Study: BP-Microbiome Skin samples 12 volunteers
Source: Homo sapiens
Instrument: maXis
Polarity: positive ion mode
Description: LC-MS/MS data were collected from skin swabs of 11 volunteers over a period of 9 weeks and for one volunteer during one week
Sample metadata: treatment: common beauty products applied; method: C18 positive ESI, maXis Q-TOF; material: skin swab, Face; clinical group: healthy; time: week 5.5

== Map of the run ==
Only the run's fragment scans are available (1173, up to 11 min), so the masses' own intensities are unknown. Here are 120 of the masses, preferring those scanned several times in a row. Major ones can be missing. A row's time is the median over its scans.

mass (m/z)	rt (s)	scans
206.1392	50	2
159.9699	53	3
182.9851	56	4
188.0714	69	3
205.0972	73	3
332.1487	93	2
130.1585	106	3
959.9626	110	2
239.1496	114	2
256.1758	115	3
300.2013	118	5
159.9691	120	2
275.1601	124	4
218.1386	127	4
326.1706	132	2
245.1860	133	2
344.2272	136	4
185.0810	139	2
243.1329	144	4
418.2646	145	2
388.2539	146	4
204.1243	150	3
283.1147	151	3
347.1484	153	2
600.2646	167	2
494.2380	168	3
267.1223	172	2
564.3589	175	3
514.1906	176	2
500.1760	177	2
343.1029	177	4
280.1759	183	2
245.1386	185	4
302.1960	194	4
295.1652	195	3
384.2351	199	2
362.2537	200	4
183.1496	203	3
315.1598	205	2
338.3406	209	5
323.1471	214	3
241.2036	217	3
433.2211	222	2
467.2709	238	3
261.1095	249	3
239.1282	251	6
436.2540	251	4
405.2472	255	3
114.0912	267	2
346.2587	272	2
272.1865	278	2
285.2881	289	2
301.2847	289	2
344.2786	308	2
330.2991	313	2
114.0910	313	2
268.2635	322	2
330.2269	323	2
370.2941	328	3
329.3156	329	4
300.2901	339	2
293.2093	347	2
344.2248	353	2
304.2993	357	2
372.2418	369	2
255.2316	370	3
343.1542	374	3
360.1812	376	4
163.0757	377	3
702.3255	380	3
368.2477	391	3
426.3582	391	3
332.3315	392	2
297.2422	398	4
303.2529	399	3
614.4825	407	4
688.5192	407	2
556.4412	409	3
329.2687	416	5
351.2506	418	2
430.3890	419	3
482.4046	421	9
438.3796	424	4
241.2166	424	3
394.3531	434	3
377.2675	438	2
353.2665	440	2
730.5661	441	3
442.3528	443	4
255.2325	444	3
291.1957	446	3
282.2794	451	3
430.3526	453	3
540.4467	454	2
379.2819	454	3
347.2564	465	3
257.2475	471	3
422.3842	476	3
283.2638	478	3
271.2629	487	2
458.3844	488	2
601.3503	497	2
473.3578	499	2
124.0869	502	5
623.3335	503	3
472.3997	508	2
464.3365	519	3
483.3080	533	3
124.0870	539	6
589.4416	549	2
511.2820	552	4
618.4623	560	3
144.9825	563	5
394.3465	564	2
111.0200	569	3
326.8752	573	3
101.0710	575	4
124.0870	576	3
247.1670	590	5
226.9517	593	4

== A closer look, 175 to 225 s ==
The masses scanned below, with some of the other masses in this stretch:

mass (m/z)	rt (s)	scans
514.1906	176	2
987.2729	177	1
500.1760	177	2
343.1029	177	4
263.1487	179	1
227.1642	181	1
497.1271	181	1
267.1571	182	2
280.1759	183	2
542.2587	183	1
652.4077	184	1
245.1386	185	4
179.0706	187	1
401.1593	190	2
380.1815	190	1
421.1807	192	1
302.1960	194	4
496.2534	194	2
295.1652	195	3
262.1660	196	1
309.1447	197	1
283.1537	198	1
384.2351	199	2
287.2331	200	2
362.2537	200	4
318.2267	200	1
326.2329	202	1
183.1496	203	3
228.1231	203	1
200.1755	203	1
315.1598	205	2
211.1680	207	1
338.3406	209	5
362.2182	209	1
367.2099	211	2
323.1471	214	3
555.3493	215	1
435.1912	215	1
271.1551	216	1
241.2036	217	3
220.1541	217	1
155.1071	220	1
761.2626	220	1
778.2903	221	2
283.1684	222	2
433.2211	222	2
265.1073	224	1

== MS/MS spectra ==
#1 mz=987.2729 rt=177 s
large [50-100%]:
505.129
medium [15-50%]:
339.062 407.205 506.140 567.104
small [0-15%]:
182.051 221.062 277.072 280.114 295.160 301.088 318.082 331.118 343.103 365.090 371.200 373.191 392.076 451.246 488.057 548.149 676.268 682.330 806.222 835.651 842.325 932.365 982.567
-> Ion formula probably C44H52NaO24+. Another ion of the same compound would help confirm this. Confidence 0.65.

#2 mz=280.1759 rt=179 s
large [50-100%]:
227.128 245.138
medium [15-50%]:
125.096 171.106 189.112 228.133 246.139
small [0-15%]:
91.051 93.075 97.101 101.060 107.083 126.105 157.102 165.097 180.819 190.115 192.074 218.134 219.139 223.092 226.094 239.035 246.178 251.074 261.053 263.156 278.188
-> A weak lead: MG 9:1;O2, C12H22O6, [M+NH4]+. Confidence 0.54.

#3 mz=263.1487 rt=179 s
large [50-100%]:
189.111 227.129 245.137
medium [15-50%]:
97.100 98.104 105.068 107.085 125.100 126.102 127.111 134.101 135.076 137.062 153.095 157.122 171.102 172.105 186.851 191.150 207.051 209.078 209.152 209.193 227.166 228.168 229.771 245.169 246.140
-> Appears at about the same time as scan 2, and together they fit one molecule, C12H22O6, as [M+NH4]+ there and [M+H]+ here. A weak lead: MG 9:1;O2, C12H22O6, [M+H]+. Some main peaks are unassigned, so the spectrum may be mixed.

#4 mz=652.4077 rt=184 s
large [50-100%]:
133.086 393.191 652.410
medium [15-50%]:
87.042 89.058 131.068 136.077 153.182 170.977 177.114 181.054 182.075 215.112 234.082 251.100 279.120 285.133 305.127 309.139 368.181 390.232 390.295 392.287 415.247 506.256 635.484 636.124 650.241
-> Ion formula probably C28H62NO15+. This scan alone may not settle the call.

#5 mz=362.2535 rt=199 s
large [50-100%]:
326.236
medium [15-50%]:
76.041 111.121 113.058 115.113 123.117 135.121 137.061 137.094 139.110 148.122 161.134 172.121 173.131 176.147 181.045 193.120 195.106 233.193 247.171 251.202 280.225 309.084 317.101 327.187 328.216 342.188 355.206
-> Ion formula C18H36NO6+; adduct and structure open. This scan alone may not settle the call. Some main peaks are unassigned, so the spectrum may be mixed.

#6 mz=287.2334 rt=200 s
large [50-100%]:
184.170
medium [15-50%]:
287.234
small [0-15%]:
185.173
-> Likely carboxymethyl-dimethyl-[3-(octanoylamino)propyl]azanium, CCCCCCCC(=O)NCCC[N+](C)(C)CC(=O)[O-] (C15H30N2O3, [M+H]+). This scan alone may not settle the call. Confidence 0.72.
Structure candidates for C15H30N2O3 [M+H]+, most likely first:
  carboxymethyl-dimethyl-[3-(octanoylamino)propyl]azanium, CCCCCCCC(=O)NCCC[N+](C)(C)CC(=O)[O-], p=72%
  none of these, p=28%

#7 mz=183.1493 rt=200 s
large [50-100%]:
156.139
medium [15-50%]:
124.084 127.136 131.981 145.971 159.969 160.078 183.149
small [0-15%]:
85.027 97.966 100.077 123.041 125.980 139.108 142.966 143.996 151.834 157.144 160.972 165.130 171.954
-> Ion formula C10H19N2O+; adduct and structure open. This scan alone may not settle the call. Some main peaks are unassigned, so the spectrum may be mixed.

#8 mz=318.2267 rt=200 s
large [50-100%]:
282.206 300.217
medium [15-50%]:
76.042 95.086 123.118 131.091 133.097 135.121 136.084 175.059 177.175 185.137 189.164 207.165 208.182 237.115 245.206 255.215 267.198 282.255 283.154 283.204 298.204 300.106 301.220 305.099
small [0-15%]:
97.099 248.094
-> Assigned ions: 300.217 C16H30NO4+, 282.206 C16H28NO3+, 189.164 C14H21+, 123.118 C9H15+. Ion formula probably C16H32NO5+. Some main peaks are unassigned, so the spectrum may be mixed.

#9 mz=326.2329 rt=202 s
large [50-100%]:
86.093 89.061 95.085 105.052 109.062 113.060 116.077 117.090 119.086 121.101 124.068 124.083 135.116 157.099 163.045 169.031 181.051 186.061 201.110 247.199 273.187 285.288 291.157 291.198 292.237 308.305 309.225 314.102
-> Ion formula probably C18H32NO4+. Some main peaks are unassigned, so the spectrum may be mixed.

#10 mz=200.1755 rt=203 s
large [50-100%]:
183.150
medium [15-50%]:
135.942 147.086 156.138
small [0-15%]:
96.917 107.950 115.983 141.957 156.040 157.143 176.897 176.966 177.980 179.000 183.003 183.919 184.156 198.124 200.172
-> Ion formula C10H22N3O+; adduct and structure open. This scan alone may not settle the call. Confidence 0.98.
Structure candidates for C10H18N2O [M+NH4]+, most likely first:
  N-(1-cyano-2-methylpropyl)-2,2-dimethylpropanamide, CC(C)C(C#N)NC(=O)C(C)(C)C, p=14%
  N-(2-cyanobutan-2-yl)-2,2-dimethylpropanamide, CCC(C)(C#N)NC(=O)C(C)(C)C, p=9%
  N-(1-cyanobutyl)-2,2-dimethylpropanamide, CCCC(C#N)NC(=O)C(C)(C)C, p=6%
  N-(1-cyano-2-methylpropyl)-3-methylbutanamide, CC(C)CC(=O)NC(C#N)C(C)C, p=5%
  none of these, p=66%

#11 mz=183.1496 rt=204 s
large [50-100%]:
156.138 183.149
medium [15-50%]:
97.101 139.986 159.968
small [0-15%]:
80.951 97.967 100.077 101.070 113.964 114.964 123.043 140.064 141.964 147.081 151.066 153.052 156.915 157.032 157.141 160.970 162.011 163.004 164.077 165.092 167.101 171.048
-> Assigned ions: 156.138 C9H18NO+, 101.070 C4H9N2O+, 97.101 C7H13+. Ion formula probably C10H19N2O+.

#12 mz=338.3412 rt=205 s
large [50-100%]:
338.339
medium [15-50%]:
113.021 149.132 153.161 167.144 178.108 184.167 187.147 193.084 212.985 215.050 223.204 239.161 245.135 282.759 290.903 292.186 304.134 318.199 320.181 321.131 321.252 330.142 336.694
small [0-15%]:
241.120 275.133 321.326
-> Fragment formulas: 223.204 C15H27O+, 167.144 C11H19O+, 149.132 C11H17+. Ion formula probably C22H44NO+. Some main peaks are unassigned, so the spectrum may be mixed.

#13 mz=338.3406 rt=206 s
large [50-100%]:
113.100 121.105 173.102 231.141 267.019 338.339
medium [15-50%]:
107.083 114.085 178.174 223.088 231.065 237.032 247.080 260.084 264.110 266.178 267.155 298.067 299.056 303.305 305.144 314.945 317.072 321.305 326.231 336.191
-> Ion formula probably C22H44NO+. This spectrum alone may not be enough to confirm it. Some main peaks are unassigned, so the spectrum may be mixed.

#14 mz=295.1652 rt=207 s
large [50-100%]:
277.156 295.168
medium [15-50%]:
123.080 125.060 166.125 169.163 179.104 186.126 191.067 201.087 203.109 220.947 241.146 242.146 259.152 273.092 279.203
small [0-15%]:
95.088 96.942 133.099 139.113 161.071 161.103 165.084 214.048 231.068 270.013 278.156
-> Losses from the precursor: H2O to 277.156. Fragments with one fitting formula: 139.113 C9H15O+.

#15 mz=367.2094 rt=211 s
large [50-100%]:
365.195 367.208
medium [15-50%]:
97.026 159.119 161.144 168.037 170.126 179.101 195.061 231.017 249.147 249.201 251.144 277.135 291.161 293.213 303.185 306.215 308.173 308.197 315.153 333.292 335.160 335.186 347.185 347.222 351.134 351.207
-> Ion formula probably C16H27N6O4+. This scan alone may not settle the call.

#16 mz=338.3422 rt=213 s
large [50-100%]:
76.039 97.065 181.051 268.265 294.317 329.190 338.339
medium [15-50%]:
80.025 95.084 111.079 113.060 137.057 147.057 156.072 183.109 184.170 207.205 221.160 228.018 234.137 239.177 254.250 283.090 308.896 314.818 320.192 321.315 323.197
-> Ion formula probably C22H44NO+. Some main peaks are unassigned, so the spectrum may be mixed.

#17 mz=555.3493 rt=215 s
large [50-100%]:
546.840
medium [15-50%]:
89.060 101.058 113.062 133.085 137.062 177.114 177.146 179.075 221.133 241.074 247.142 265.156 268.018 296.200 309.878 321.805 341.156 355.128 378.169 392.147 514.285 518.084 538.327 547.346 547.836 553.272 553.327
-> Ion formula probably C26H47N6O7+. This spectrum alone may not be enough to confirm it.

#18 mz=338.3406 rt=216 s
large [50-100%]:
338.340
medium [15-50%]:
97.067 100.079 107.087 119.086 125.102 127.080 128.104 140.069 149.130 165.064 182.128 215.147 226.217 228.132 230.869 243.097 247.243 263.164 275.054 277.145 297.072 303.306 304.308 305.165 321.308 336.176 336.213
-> Fragments with one fitting formula: 119.086 C9H11+, 107.087 C8H11+.

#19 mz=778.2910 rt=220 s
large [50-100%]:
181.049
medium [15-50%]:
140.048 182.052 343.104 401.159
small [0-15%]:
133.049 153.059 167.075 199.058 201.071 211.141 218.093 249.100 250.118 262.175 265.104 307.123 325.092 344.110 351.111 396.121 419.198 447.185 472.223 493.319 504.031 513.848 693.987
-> Assigned ions: 401.159 C22H25O7+, 396.121 C25H18NO4+, 343.104 C15H19O9+, 181.049 C9H9O4+. Ion formula probably C37H48NO17+. Confidence 0.79.

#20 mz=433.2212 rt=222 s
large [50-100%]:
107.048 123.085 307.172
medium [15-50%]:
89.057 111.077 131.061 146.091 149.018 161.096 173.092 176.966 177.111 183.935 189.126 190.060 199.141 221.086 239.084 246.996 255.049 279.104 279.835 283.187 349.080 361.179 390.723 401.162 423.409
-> Ion formula probably C24H33O7+. This scan alone may not settle the call. Some main peaks are unassigned, so the spectrum may be mixed.

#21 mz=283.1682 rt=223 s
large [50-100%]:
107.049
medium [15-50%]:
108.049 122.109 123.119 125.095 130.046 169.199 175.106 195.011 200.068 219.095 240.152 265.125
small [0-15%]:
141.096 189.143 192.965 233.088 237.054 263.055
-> Ion formula probably C19H23O2+. This scan alone may not settle the call.

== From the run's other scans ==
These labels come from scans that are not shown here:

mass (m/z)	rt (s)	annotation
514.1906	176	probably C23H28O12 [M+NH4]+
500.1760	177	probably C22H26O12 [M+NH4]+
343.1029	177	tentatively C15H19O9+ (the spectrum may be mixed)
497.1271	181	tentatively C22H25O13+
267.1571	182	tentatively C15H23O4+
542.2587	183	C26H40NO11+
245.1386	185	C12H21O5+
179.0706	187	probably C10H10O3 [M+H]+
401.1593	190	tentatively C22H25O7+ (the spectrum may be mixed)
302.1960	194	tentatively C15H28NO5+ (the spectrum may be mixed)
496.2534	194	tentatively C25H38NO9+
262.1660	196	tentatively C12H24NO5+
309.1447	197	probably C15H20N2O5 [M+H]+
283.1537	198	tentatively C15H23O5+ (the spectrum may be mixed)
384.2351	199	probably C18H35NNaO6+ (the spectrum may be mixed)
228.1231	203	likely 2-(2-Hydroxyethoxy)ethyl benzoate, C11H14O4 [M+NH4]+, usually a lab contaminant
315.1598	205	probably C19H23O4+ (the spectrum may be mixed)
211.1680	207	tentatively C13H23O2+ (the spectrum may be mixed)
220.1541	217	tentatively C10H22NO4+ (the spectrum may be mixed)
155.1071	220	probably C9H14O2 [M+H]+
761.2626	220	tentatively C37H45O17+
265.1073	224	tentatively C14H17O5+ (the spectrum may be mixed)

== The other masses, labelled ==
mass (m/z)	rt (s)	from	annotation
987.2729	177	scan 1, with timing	probably [2M+Na]+ of the molecule that gives 500.1760 (C22H26O12)
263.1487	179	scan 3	tentatively MG 9:1;O2, C12H22O6 [M+H]+ (the spectrum may be mixed)
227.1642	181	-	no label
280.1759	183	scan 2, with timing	probably [M+NH4]+ of the molecule that gives 263.1487 (tentatively MG 9:1;O2)
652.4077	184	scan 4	tentatively C28H62NO15+
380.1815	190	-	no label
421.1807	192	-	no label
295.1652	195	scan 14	no label
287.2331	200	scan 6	likely carboxymethyl-dimethyl-[3-(octanoylamino)propyl]azanium, C15H30N2O3 [M+H]+, usually a lab contaminant
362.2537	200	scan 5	probably C18H36NO6+ (the spectrum may be mixed)
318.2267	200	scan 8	tentatively C16H32NO5+ (the spectrum may be mixed)
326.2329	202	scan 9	tentatively C18H32NO4+ (the spectrum may be mixed)
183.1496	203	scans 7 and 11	probably C10H19N2O+ (the spectrum may be mixed)
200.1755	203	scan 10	probably C10H22N3O+
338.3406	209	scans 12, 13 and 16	tentatively C22H44NO+ (the spectrum may be mixed)
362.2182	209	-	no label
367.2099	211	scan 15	tentatively C16H27N6O4+
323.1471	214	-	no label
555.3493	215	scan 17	tentatively C26H47N6O7+
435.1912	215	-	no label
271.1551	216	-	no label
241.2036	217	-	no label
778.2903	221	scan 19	tentatively C37H48NO17+
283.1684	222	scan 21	tentatively C19H23O2+
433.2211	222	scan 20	tentatively C24H33O7+ (the spectrum may be mixed)

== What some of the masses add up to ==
- At 177 s, 2 masses probably come from one molecule, C22H26O12: 500.1760 [M+NH4]+ and 987.2729 [2M+Na]+.
- At 179 s, 2 masses probably come from one molecule, tentatively MG 9:1;O2 (C12H22O6): 263.1487 [M+H]+ and 280.1759 [M+NH4]+.